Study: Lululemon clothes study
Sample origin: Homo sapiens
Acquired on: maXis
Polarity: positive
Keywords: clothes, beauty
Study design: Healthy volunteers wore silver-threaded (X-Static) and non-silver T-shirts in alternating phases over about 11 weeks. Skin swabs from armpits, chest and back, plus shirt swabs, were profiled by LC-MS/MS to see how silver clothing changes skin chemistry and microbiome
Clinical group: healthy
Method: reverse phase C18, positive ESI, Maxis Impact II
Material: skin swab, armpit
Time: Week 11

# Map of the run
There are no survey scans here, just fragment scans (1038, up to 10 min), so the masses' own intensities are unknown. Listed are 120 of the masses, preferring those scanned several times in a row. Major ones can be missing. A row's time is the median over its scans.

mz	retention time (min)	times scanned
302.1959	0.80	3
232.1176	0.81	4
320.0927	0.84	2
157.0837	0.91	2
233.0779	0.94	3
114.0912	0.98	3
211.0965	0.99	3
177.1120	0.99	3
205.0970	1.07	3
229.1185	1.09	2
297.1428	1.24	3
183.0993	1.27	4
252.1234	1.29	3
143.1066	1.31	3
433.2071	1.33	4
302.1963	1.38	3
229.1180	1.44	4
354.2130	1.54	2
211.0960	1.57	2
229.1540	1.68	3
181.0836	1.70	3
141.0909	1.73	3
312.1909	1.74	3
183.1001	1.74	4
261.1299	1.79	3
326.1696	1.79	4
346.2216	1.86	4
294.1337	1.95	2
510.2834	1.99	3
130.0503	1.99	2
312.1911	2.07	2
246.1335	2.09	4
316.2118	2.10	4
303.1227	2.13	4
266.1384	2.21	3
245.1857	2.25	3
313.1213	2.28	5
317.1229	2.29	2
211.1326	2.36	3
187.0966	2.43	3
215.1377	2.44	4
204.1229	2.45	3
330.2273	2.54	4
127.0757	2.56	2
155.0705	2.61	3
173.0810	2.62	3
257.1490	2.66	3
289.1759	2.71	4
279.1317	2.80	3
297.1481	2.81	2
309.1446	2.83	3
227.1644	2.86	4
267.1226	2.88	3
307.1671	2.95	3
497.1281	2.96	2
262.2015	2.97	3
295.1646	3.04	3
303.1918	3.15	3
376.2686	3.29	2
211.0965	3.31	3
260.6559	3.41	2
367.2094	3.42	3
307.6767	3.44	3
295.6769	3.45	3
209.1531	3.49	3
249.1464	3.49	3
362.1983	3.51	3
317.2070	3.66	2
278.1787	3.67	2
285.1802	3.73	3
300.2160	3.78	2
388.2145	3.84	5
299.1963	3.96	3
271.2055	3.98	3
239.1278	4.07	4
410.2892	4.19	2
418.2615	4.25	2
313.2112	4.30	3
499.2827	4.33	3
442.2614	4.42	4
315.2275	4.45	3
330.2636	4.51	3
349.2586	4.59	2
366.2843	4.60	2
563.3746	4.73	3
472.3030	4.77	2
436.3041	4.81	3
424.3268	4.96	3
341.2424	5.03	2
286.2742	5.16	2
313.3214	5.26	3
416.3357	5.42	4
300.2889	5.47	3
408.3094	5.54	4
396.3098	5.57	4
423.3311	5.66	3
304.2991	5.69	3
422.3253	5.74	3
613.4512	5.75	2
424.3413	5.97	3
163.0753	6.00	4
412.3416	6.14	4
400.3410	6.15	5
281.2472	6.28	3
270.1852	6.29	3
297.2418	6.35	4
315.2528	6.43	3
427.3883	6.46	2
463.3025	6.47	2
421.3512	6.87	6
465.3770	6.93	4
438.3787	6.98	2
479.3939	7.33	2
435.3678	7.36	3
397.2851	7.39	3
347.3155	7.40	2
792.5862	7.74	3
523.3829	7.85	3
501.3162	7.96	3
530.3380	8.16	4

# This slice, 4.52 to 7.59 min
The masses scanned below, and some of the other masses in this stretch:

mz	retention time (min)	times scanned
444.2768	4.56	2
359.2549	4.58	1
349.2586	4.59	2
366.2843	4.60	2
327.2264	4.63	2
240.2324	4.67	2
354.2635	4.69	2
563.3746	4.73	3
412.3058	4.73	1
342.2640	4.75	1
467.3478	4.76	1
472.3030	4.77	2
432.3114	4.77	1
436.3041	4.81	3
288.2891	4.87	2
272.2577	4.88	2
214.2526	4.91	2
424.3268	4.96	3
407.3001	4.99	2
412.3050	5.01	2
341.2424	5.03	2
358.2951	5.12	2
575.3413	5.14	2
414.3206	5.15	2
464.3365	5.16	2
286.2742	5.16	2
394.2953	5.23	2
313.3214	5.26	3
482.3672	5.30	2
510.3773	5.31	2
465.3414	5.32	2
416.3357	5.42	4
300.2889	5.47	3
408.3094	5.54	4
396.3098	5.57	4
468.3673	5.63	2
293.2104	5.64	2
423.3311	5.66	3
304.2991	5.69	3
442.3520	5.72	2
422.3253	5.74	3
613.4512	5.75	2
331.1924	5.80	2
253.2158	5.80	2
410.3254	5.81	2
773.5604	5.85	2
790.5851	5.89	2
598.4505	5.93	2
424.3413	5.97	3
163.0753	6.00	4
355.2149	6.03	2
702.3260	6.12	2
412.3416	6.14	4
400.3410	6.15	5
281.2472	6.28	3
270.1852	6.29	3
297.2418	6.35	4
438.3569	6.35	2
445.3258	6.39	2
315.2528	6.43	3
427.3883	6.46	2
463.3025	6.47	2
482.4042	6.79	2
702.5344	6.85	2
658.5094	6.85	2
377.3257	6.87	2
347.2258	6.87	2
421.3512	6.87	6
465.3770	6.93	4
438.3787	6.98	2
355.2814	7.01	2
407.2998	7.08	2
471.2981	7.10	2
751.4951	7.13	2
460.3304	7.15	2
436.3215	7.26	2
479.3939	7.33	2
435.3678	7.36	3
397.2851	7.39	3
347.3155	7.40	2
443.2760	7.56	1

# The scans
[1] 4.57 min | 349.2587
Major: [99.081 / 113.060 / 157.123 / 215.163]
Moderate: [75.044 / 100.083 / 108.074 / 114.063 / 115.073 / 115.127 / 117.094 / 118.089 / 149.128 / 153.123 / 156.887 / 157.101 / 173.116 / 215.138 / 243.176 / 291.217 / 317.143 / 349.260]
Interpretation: Best ion formula, uncertain: C18H37O6+.
Peak assignments:
75.044 C3H7O2+
99.081 C6H11O+
113.060 C6H9O2+
157.101 C12H13+
157.123 C9H17O2+
173.116 C9H17O3+
215.163 C12H23O3+
291.217 C15H31O5+
349.260 C18H37O6+ (precursor)

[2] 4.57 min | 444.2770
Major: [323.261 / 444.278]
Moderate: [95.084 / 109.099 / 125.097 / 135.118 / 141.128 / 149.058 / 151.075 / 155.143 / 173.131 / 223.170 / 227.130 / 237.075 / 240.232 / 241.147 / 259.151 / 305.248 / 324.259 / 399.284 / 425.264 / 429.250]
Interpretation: Low-mass fragments fit 135.118 C10H15+. Tentative formulas, best first: C23H42NO5S+, score 0.40.

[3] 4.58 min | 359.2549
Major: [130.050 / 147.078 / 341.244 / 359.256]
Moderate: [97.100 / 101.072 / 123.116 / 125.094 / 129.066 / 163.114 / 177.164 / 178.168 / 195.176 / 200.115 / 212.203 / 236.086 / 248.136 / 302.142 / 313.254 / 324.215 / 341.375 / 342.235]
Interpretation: Best ion formula, uncertain: C18H35N2O5+. Class: Carboxylic acids and derivatives.
Peak assignments:
97.100 C7H13+
101.072 C4H9N2O+
123.116 C9H15+
129.066 C5H9N2O2+
130.050 C5H8NO3+
147.078 C5H11N2O3+
163.114 C11H15O+
177.164 C13H21+
195.176 C13H23O+
212.203 C13H26NO+
324.215 C18H30NO4+
341.244 C18H33N2O4+
359.256 C18H35N2O5+ (precursor)

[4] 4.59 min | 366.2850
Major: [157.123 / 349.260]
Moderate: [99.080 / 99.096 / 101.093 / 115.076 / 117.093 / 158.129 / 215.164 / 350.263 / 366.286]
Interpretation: Ion C18H40NO6+, likely [M+NH4]+ of C18H36O6; structure open.
Structure candidates for C18H36O6 [M+NH4]+, most likely first:
CC1COC(C)COC(C)COC(C)COC(C)COC(C)CO1: 0.08
1,5,9,13,17,21-hexaoxacyclotetracosane, C1COCCCOCCCOCCCOCCCOCCCOC1: 0.04
C=CCOCC(C)OCC(C)OCC(C)OCC(C)OCC(C)O: 0.03
other: 0.85
Peak assignments:
99.080 C6H11O+
115.076 C6H11O2+
117.093 C6H13O2+
157.123 C9H17O2+
349.260 C18H37O6+
366.286 C18H40NO6+ (precursor)

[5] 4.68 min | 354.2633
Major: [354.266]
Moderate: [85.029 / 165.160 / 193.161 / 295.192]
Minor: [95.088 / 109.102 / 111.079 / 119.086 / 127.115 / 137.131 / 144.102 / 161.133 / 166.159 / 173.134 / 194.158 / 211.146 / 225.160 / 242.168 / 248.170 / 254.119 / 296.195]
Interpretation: acylcarnitine; CAR 13:2; C20H35NO4; [M+H]+.
Peak assignments:
85.029 C4H5O2+
109.102 C8H13+
111.079 C7H11O+
119.086 C9H11+
137.131 C10H17+
144.102 C7H14NO2+
161.133 C12H17+
166.159 C11H20N+
173.134 C13H17+
193.161 C13H21O+
295.192 C17H27O4+
354.266 C20H36NO4+ (precursor)

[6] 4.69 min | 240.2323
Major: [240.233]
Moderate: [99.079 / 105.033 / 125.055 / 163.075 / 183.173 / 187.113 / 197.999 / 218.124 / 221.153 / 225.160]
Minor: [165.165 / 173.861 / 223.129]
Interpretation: Best ion formula, uncertain: C15H30NO+. This scan alone may not settle the call.

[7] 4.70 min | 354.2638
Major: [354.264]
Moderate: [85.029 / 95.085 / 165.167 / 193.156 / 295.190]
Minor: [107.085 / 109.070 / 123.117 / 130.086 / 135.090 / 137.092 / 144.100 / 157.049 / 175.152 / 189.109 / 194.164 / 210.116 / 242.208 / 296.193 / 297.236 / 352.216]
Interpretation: Ion C20H36NO4+, likely [M+H]+ of C20H35NO4; structure open.
Peak assignments:
85.029 C4H5O2+
95.085 C7H11+
107.085 C8H11+
123.117 C9H15+
130.086 C6H12NO2+
144.100 C7H14NO2+
157.049 C7H9O4+
295.190 C17H27O4+
354.264 C20H36NO4+ (precursor)

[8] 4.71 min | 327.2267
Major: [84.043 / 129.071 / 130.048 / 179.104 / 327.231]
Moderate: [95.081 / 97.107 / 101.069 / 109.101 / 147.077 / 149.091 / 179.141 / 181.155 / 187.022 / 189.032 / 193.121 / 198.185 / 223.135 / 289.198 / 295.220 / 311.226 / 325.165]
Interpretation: A weak lead: FA 12:1 amide of glutamine, C17H30N2O4, [M+H]+.
Peak assignments:
84.043 C4H6NO+
101.069 C4H9N2O+
109.101 C8H13+
129.071 C10H9+
130.048 C5H8NO3+
147.077 C5H11N2O3+
149.091 C5H13N2O3+
179.104 C6H15N2O4+
179.141 C7H19N2O3+
193.121 C12H17O2+
198.185 C12H24NO+
223.135 C13H19O3+
327.231 C17H31N2O4+ (precursor)

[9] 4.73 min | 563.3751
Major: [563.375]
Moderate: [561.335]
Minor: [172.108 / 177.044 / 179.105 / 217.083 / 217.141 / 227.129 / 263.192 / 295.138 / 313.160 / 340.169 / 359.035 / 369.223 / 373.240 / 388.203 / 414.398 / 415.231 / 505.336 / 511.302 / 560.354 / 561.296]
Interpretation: Composition C27H56NaO10+; not identified further. This ion alone may not settle the call.

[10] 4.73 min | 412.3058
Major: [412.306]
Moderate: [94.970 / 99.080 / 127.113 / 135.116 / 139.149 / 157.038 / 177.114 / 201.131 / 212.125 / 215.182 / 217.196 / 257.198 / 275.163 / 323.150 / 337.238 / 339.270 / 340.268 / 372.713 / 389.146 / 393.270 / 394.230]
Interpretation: Best ion formula, uncertain: C23H42NO5+. This scan alone may not settle the call.

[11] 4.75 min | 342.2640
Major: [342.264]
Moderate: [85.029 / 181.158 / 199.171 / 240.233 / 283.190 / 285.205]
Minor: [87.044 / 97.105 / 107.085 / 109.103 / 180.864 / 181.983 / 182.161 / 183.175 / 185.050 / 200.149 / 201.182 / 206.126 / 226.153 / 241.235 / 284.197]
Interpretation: [M+H]+ of CAR 12:1, C19H35NO4 (rule-based lipid annotation).
Peak assignments:
85.029 C4H5O2+
87.044 C4H7O2+
107.085 C8H11+
181.158 C12H21O+
183.175 C12H23O+
199.171 C12H23O2+
240.233 C15H30NO+
283.190 C16H27O4+
285.205 C16H29O4+
342.264 C19H36NO4+ (precursor)

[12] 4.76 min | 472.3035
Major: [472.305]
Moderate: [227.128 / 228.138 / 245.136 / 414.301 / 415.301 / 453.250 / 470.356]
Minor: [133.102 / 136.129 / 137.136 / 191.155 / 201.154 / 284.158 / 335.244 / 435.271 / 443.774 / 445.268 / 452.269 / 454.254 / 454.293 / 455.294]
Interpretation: Composition C26H43NNaO5+; not identified further. This ion alone may not settle the call.

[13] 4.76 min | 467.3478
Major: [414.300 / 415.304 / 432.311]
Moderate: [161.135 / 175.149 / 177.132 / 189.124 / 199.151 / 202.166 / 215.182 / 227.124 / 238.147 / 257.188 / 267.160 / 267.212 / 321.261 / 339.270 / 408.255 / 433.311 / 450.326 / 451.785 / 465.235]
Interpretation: Likely Glycoursodeoxycholic acid, CC(CCC(=O)NCC(=O)O)C1CCC2C3C(O)CC4CC(O)CCC4(C)C3CCC12C or a close isomer (C26H43NO5, [M+NH4]+). Class: Steroids and steroid derivatives.
Peak assignments:
175.149 C13H19+
189.124 C8H17N2O3+
257.188 C13H25N2O3+
267.160 C15H23O4+
339.270 C24H35O+
414.300 C26H40NO3+
432.311 C26H42NO4+
433.311 C25H41N2O4+
450.326 C26H44NO5+

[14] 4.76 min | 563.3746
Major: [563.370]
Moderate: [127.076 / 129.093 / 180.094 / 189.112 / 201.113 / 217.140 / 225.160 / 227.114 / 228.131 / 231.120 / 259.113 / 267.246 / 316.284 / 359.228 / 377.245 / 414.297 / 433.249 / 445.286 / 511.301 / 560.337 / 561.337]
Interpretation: Best ion formula, uncertain: C27H56NaO10+. This ion alone may not settle the call.

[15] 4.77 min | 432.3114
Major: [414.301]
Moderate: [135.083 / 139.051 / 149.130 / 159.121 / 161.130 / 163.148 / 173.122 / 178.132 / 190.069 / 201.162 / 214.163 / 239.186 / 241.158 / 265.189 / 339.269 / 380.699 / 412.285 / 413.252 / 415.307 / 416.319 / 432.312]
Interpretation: Comes out with scan 13, and the two masses fit one molecule, C26H43NO5, as [M+NH4]+ there and [M+H-H2O]+ here. That would make the ion C26H42NO4+.
Peak assignments:
163.148 C12H19+
201.162 C15H21+
241.158 C17H21O+
339.269 C24H35O+
414.301 C26H40NO3+
432.312 C26H42NO4+ (precursor)

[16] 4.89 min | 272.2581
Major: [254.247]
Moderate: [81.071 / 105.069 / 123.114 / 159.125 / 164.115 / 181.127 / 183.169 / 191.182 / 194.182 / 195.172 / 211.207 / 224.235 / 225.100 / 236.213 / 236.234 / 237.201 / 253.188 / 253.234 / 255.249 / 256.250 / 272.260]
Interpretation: Ion C16H34NO2+, likely [M+H]+ of C16H33NO2; structure open.
Peak assignments:
81.071 C6H9+
105.069 C8H9+
211.207 C14H27O+
224.235 C15H30N+
254.247 C16H32NO+
272.260 C16H34NO2+ (precursor)

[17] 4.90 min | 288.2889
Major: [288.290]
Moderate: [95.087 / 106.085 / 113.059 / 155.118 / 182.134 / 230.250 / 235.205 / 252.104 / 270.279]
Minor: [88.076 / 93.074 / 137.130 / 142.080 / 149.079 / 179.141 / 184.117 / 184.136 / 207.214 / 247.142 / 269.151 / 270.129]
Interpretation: Best ion formula, uncertain: C17H38NO2+.

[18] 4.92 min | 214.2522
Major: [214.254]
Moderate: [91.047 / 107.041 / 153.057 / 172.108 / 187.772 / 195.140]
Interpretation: Best ion formula, uncertain: C14H32N+.

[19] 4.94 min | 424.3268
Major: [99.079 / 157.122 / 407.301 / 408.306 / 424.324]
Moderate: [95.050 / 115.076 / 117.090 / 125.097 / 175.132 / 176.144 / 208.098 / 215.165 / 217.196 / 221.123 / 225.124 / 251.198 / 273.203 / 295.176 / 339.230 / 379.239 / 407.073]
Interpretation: Ion C21H46NO7+, likely [M+NH4]+ of C21H42O7; structure open. This scan alone may not settle the call.
Structure candidates for C21H42O7 [M+NH4]+, most likely first:
C=CCOCC(C)OCC(C)OCC(C)OCC(C)OCC(C)OCC(C)O: 0.44
1,5,9,13,17,21,25-heptaoxacyclooctacosane, C1COCCCOCCCOCCCOCCCOCCCOCCCOC1: 0.03
other: 0.53
Peak assignments:
95.050 C6H7O+
99.079 C6H11O+
115.076 C6H11O2+
117.090 C6H13O2+
125.097 C8H13O+
157.122 C9H17O2+
175.132 C9H19O3+
176.144 C12H18N+
215.165 C12H23O3+
217.196 C16H25+
295.176 C13H27O7+
407.301 C21H43O7+
424.324 C21H46NO7+ (precursor)

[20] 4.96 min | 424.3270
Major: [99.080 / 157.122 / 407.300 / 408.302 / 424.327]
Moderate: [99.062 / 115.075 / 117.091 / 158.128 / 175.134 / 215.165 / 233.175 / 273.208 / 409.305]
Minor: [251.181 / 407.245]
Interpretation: Ion C21H46NO7+, likely [M+NH4]+ of C21H42O7; structure open. Class: Organooxygen compounds.
Structure candidates for C21H42O7 [M+NH4]+, most likely first:
C=CCOCC(C)OCC(C)OCC(C)OCC(C)OCC(C)OCC(C)O: 0.48
1,5,9,13,17,21,25-heptaoxacyclooctacosane, C1COCCCOCCCOCCCOCCCOCCCOCCCOC1: 0.03
other: 0.49
Peak assignments:
99.080 C6H11O+
115.075 C6H11O2+
117.091 C6H13O2+
157.122 C9H17O2+
175.134 C9H19O3+
215.165 C12H23O3+
233.175 C12H25O4+
407.300 C21H43O7+
424.327 C21H46NO7+ (precursor)

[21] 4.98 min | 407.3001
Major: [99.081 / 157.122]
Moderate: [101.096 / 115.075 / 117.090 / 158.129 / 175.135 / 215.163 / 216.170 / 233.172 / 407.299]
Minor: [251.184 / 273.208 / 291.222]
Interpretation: Elutes with scan 19, and together they fit one molecule, C21H42O7, as [M+NH4]+ there and [M+H]+ here. So this ion is probably C21H43O7+.
Structure candidates for C21H42O7 [M+H]+, most likely first:
C=CCOCC(C)OCC(C)OCC(C)OCC(C)OCC(C)OCC(C)O: 0.45
other: 0.55
Peak assignments:
99.081 C6H11O+
101.096 C6H13O+
115.075 C6H11O2+
117.090 C6H13O2+
157.122 C9H17O2+
175.135 C9H19O3+
215.163 C12H23O3+
251.184 C12H27O5+
273.208 C15H29O4+
407.299 C21H43O7+ (precursor)

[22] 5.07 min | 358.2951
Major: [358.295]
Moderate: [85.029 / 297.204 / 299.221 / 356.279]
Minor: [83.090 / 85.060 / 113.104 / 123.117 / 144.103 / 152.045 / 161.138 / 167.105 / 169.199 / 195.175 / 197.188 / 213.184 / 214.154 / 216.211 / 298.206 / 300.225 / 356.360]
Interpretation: Level 3: CAR 13:0 | C20H39NO4 | [M+H]+.
Peak assignments:
85.029 C4H5O2+
123.117 C9H15+
144.103 C7H14NO2+
167.105 C10H15O2+
195.175 C13H23O+
197.188 C13H25O+
213.184 C13H25O2+
299.221 C17H31O4+
358.295 C20H40NO4+ (precursor)

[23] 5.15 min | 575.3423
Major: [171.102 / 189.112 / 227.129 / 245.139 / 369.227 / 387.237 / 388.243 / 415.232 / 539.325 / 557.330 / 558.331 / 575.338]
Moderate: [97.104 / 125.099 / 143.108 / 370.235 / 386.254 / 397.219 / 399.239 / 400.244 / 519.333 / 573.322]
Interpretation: Ion C29H51O11+, likely [M+H]+ of C29H50O11; structure open. Class: Glycerolipids.
Peak assignments:
143.108 C8H15O2+
171.102 C9H15O3+
189.112 C9H17O4+
227.129 C12H19O4+
245.139 C12H21O5+
369.227 C20H33O6+
387.237 C20H35O7+
397.219 C21H33O7+
399.239 C21H35O7+
415.232 C21H35O8+
539.325 C29H47O9+
557.330 C29H49O10+
575.338 C29H51O11+ (precursor)

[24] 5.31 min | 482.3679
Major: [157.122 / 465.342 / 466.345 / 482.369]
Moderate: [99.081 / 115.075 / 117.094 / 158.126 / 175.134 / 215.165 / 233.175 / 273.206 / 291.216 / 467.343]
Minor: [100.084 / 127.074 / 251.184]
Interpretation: Ion C24H52NO8+, likely [M+NH4]+ of C24H48O8; structure open.
Structure candidates for C24H48O8 [M+NH4]+, most likely first:
CCC(C)(C)C(=O)OCCCOCCCOCCCOCCCOCCCOCCCO: 0.10
C=CCOCC(C)OCC(C)OCC(C)OCC(C)OCC(C)OCC(C)OCC(C)O (in silico): 0.09
other: 0.81
Peak assignments:
99.081 C6H11O+
115.075 C6H11O2+
127.074 C7H11O2+
157.122 C9H17O2+
175.134 C9H19O3+
215.165 C12H23O3+
233.175 C12H25O4+
251.184 C12H27O5+
291.216 C15H31O5+
465.342 C24H49O8+
482.369 C24H52NO8+ (precursor)

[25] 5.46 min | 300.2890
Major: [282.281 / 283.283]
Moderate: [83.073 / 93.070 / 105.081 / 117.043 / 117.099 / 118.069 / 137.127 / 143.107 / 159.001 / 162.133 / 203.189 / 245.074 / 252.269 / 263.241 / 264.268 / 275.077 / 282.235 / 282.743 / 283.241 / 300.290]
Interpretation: Composition C18H38NO2+; not identified further.
Peak assignments:
93.070 C7H9+
143.107 C8H15O2+
252.269 C17H34N+
264.268 C18H34N+
282.281 C18H36NO+
300.290 C18H38NO2+ (precursor)

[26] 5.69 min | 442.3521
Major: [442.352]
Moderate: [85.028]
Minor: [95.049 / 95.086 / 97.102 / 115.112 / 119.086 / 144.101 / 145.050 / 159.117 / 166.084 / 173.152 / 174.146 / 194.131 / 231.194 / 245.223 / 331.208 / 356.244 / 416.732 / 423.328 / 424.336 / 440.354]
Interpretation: [M+H]+ of CAR 18:1;O, C25H47NO5 (rule-based lipid annotation).
Peak assignments:
85.028 C4H5O2+
95.049 C6H7O+
95.086 C7H11+
97.102 C7H13+
115.112 C7H15O+
119.086 C9H11+
144.101 C7H14NO2+
145.050 C6H9O4+
159.117 C12H15+
231.194 C13H27O3+
356.244 C19H34NO5+
442.352 C25H48NO5+ (precursor)

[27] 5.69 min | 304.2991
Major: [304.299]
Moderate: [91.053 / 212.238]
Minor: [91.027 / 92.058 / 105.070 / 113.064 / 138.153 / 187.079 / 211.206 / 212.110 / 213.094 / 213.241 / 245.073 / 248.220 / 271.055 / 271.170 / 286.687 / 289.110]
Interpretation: Composition C21H38N+; not identified further. Class: Benzene and substituted derivatives.
Peak assignments:
91.053 C7H7+
105.070 C8H9+
212.238 C14H30N+
304.299 C21H38N+ (precursor)

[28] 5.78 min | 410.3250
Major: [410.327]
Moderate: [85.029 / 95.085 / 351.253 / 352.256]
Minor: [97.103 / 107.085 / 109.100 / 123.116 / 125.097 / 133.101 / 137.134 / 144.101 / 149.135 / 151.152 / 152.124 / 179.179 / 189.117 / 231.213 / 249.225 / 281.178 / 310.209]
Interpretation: [M+H]+ of CAR 17:2, C24H43NO4 (rule-based lipid annotation).
Peak assignments:
85.029 C4H5O2+
95.085 C7H11+
97.103 C7H13+
107.085 C8H11+
109.100 C8H13+
123.116 C9H15+
125.097 C8H13O+
133.101 C10H13+
137.134 C10H17+
144.101 C7H14NO2+
179.179 C13H23+
231.213 C17H27+
351.253 C21H35O4+
410.327 C24H44NO4+ (precursor)

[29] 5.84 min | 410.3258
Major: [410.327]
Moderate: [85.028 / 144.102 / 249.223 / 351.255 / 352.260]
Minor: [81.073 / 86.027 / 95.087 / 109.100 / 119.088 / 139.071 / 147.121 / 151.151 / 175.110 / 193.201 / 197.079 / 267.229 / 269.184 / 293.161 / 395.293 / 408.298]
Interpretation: Lipid: CAR 17:2 (C24H43NO4, [M+H]+). The chain is known only by its carbons and double bonds.
Peak assignments:
85.028 C4H5O2+
95.087 C7H11+
109.100 C8H13+
144.102 C7H14NO2+
175.110 C12H15O+
197.079 C10H13O4+
249.223 C17H29O+
351.255 C21H35O4+
410.327 C24H44NO4+ (precursor)

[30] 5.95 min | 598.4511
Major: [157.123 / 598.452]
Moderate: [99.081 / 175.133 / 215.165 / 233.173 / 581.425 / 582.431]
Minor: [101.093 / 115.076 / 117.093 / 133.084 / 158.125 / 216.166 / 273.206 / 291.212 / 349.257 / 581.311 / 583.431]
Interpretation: Ion C30H64NO10+, likely [M+NH4]+ of C30H60O10; structure open.
Structure candidates for C30H60O10 [M+NH4]+, most likely first:
C=CCOCC(C)OCC(C)OCC(C)OCC(C)OCC(C)OCC(C)OCC(C)OCC(C)OCC(C)O (in silico): 0.10
C=CCOC(C)COC(C)COC(C)COC(C)COC(C)COC(C)COC(C)COC(C)COC(C)CO (in silico): 0.05
CCC(C)(C)C(=O)OCC(C)OCC(C)OCC(C)OCC(C)OCC(C)OCC(C)OCC(C)OCC(C)O: 0.03
other: 0.82
Peak assignments:
99.081 C6H11O+
115.076 C6H11O2+
157.123 C9H17O2+
175.133 C9H19O3+
215.165 C12H23O3+
233.173 C12H25O4+
273.206 C15H29O4+
291.212 C22H27+
349.257 C18H37O6+
581.425 C30H61O10+
598.452 C30H64NO10+ (precursor)

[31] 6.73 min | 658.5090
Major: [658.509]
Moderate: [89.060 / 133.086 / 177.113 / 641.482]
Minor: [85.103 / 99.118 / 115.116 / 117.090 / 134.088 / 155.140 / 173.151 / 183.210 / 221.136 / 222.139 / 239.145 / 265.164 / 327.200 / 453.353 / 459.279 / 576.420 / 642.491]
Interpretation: Ion C33H72NO11+, likely [M+NH4]+ of C33H68O11; structure open. Class: Organooxygen compounds.
Structure candidates for C33H68O11 [M+NH4]+, most likely first:
C13-Alcohol-10-ethoxylate, CCCCCCCCCCCCCOCCOCCOCCOCCOCCOCCOCCOCCOCCOCCO: 0.43
CCCCCCCCCCCC(C)OCCOCCOCCOCCOCCOCCOCCOCCOCCOCCO: 0.06
CC(C)CCCCCCCCCCOCCOCCOCCOCCOCCOCCOCCOCCOCCOCCO: 0.05
other: 0.46
Peak assignments:
85.103 C6H13+
89.060 C4H9O2+
99.118 C7H15+
117.090 C6H13O2+
133.086 C6H13O3+
177.113 C8H17O4+
183.210 C13H27+
221.136 C10H21O5+
239.145 C17H19O+
265.164 C12H25O6+
327.200 C14H31O8+
459.279 C20H43O11+
641.482 C33H69O11+
658.509 C33H72NO11+ (precursor)

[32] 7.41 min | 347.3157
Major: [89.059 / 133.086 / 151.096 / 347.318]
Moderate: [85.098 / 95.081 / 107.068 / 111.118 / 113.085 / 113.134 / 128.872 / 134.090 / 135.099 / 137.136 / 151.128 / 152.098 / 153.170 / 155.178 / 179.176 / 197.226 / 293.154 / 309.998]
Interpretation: Ion C20H43O4+, likely [M+H]+ of C20H42O4; structure open.
Structure candidates for C20H42O4 [M+H]+, most likely first:
2-[2-(2-tetradecoxyethoxy)ethoxy]ethanol, CCCCCCCCCCCCCCOCCOCCOCCO: 0.41
1-[2-[2-(2-hexoxyethoxy)ethoxy]ethoxy]octane, CCCCCCCCOCCOCCOCCOCCCCCC: 0.03
2-[2-(2-tetradecan-7-yloxyethoxy)ethoxy]ethanol, CCCCCCCC(CCCCCC)OCCOCCOCCO: 0.03
2-[2-(2-tetradecan-5-yloxyethoxy)ethoxy]ethanol, CCCCCCCCCC(CCCC)OCCOCCOCCO: 0.03
other: 0.50
Peak assignments:
111.118 C8H15+
113.134 C8H17+
151.096 C6H15O4+
197.226 C14H29+
347.318 C20H43O4+ (precursor)

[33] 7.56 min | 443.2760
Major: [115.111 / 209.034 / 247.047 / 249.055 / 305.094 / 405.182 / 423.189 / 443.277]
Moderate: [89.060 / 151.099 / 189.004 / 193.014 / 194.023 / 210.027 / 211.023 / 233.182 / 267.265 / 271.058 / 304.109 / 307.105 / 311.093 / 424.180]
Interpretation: Low-mass fragments fit 89.060 C4H9O2+. Possible markers: 89.060 (polyethylene glycol unit).

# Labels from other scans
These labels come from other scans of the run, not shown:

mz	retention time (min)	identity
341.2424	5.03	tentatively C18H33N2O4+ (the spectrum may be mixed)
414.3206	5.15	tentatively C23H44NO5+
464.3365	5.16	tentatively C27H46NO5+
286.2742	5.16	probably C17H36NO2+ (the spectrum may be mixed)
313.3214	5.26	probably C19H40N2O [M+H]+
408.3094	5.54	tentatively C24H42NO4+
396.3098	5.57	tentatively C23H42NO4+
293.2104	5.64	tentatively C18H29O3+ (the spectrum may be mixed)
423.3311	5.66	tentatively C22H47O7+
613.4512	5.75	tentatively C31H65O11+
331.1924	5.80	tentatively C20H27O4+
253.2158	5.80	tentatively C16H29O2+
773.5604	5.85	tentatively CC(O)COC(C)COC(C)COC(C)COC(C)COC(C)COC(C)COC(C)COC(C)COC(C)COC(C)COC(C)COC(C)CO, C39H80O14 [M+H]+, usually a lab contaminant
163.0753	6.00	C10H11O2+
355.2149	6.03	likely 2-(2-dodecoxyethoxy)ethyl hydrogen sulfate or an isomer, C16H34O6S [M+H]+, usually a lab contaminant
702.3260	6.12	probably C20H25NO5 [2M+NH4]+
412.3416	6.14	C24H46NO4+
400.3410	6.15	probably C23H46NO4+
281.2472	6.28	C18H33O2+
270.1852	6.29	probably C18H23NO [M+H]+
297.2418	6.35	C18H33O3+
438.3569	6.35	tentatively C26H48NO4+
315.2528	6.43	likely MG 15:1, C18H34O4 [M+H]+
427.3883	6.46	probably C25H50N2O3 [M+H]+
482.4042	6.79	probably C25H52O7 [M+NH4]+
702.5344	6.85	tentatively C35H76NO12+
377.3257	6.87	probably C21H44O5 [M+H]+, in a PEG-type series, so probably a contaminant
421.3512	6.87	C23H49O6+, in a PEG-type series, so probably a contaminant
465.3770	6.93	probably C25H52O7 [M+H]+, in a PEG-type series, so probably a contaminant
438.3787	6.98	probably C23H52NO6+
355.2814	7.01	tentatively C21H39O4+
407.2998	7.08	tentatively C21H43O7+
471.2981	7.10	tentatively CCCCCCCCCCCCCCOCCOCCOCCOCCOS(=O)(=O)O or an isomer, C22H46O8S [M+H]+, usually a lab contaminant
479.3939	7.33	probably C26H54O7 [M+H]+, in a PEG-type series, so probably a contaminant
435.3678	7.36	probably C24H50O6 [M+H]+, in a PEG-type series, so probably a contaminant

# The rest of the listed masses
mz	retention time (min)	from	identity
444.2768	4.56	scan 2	not assigned
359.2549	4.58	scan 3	tentatively C18H35N2O5+
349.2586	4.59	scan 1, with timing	probably [M+H]+ of the molecule that gives 366.2843 (C18H36O6)
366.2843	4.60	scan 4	probably C18H36O6 [M+NH4]+
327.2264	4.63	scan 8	tentatively FA 12:1 amide of glutamine, C17H30N2O4 [M+H]+
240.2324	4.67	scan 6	tentatively C15H30NO+
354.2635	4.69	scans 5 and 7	CAR 13:2, C20H35NO4 [M+H]+
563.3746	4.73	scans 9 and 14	probably C27H56NaO10+
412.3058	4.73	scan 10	tentatively C23H42NO5+
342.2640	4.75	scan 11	CAR 12:1, C19H35NO4 [M+H]+
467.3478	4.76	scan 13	likely Glycoursodeoxycholic acid or an isomer, C26H43NO5 [M+NH4]+
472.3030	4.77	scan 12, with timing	probably [M+Na]+ of the molecule that gives 467.3478 (likely Glycoursodeoxycholic acid or an isomer)
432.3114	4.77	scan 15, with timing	probably [M+H-H2O]+ of the molecule that gives 467.3478 (likely Glycoursodeoxycholic acid or an isomer)
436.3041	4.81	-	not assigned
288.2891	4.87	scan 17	tentatively C17H38NO2+
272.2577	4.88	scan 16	probably C16H33NO2 [M+H]+
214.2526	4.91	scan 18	tentatively C14H32N+
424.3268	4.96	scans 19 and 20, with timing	probably [M+NH4]+ of the molecule that gives 407.3001 (C21H42O7)
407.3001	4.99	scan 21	probably C21H42O7 [M+H]+
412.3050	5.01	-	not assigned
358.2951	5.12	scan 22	CAR 13:0, C20H39NO4 [M+H]+
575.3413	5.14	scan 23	probably C29H50O11 [M+H]+
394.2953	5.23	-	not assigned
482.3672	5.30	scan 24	probably C24H48O8 [M+NH4]+
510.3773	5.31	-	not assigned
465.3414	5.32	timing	probably [M+H]+ of the molecule that gives 482.3672 (C24H48O8)
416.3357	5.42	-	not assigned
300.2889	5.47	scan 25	C18H38NO2+
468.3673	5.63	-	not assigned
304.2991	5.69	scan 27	C21H38N+
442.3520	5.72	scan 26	CAR 18:1;O, C25H47NO5 [M+H]+
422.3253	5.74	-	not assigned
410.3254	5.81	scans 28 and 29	CAR 17:2, C24H43NO4 [M+H]+
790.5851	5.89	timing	probably [M+NH4]+ of the molecule that gives 773.5604 (C39H80O14), usually a lab contaminant
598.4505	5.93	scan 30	probably C30H60O10 [M+NH4]+
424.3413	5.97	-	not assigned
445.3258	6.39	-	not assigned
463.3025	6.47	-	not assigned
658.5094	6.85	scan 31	probably C33H68O11 [M+NH4]+
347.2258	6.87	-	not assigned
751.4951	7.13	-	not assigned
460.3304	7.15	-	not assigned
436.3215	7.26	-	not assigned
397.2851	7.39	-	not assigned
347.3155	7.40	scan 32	probably C20H42O4 [M+H]+, in a PEG-type series, so probably a contaminant
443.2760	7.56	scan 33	not assigned

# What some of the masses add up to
- At 4.60 min, 2 masses probably come from one molecule, C18H36O6: 366.2843 [M+NH4]+ and 349.2586 [M+H]+.
- At 4.76 min, 3 masses probably come from one molecule, likely Glycoursodeoxycholic acid or an isomer (C26H43NO5): 467.3478 [M+NH4]+, 472.3030 [M+Na]+ and 432.3114 [M+H-H2O]+.
- At 4.99 min, 2 masses probably come from one molecule, C21H42O7: 407.3001 [M+H]+ and 424.3268 [M+NH4]+.
- At 5.30 min, 2 masses probably come from one molecule, C24H48O8: 482.3672 [M+NH4]+ and 465.3414 [M+H]+.
- At 5.85 min, 2 masses probably come from one molecule, tentatively CC(O)COC(C)COC(C)COC(C)COC(C)COC(C)COC(C)COC(C)COC(C)COC(C)COC(C)COC(C)COC(C)CO (C39H80O14), usually a lab contaminant: 773.5604 [M+H]+ and 790.5851 [M+NH4]+.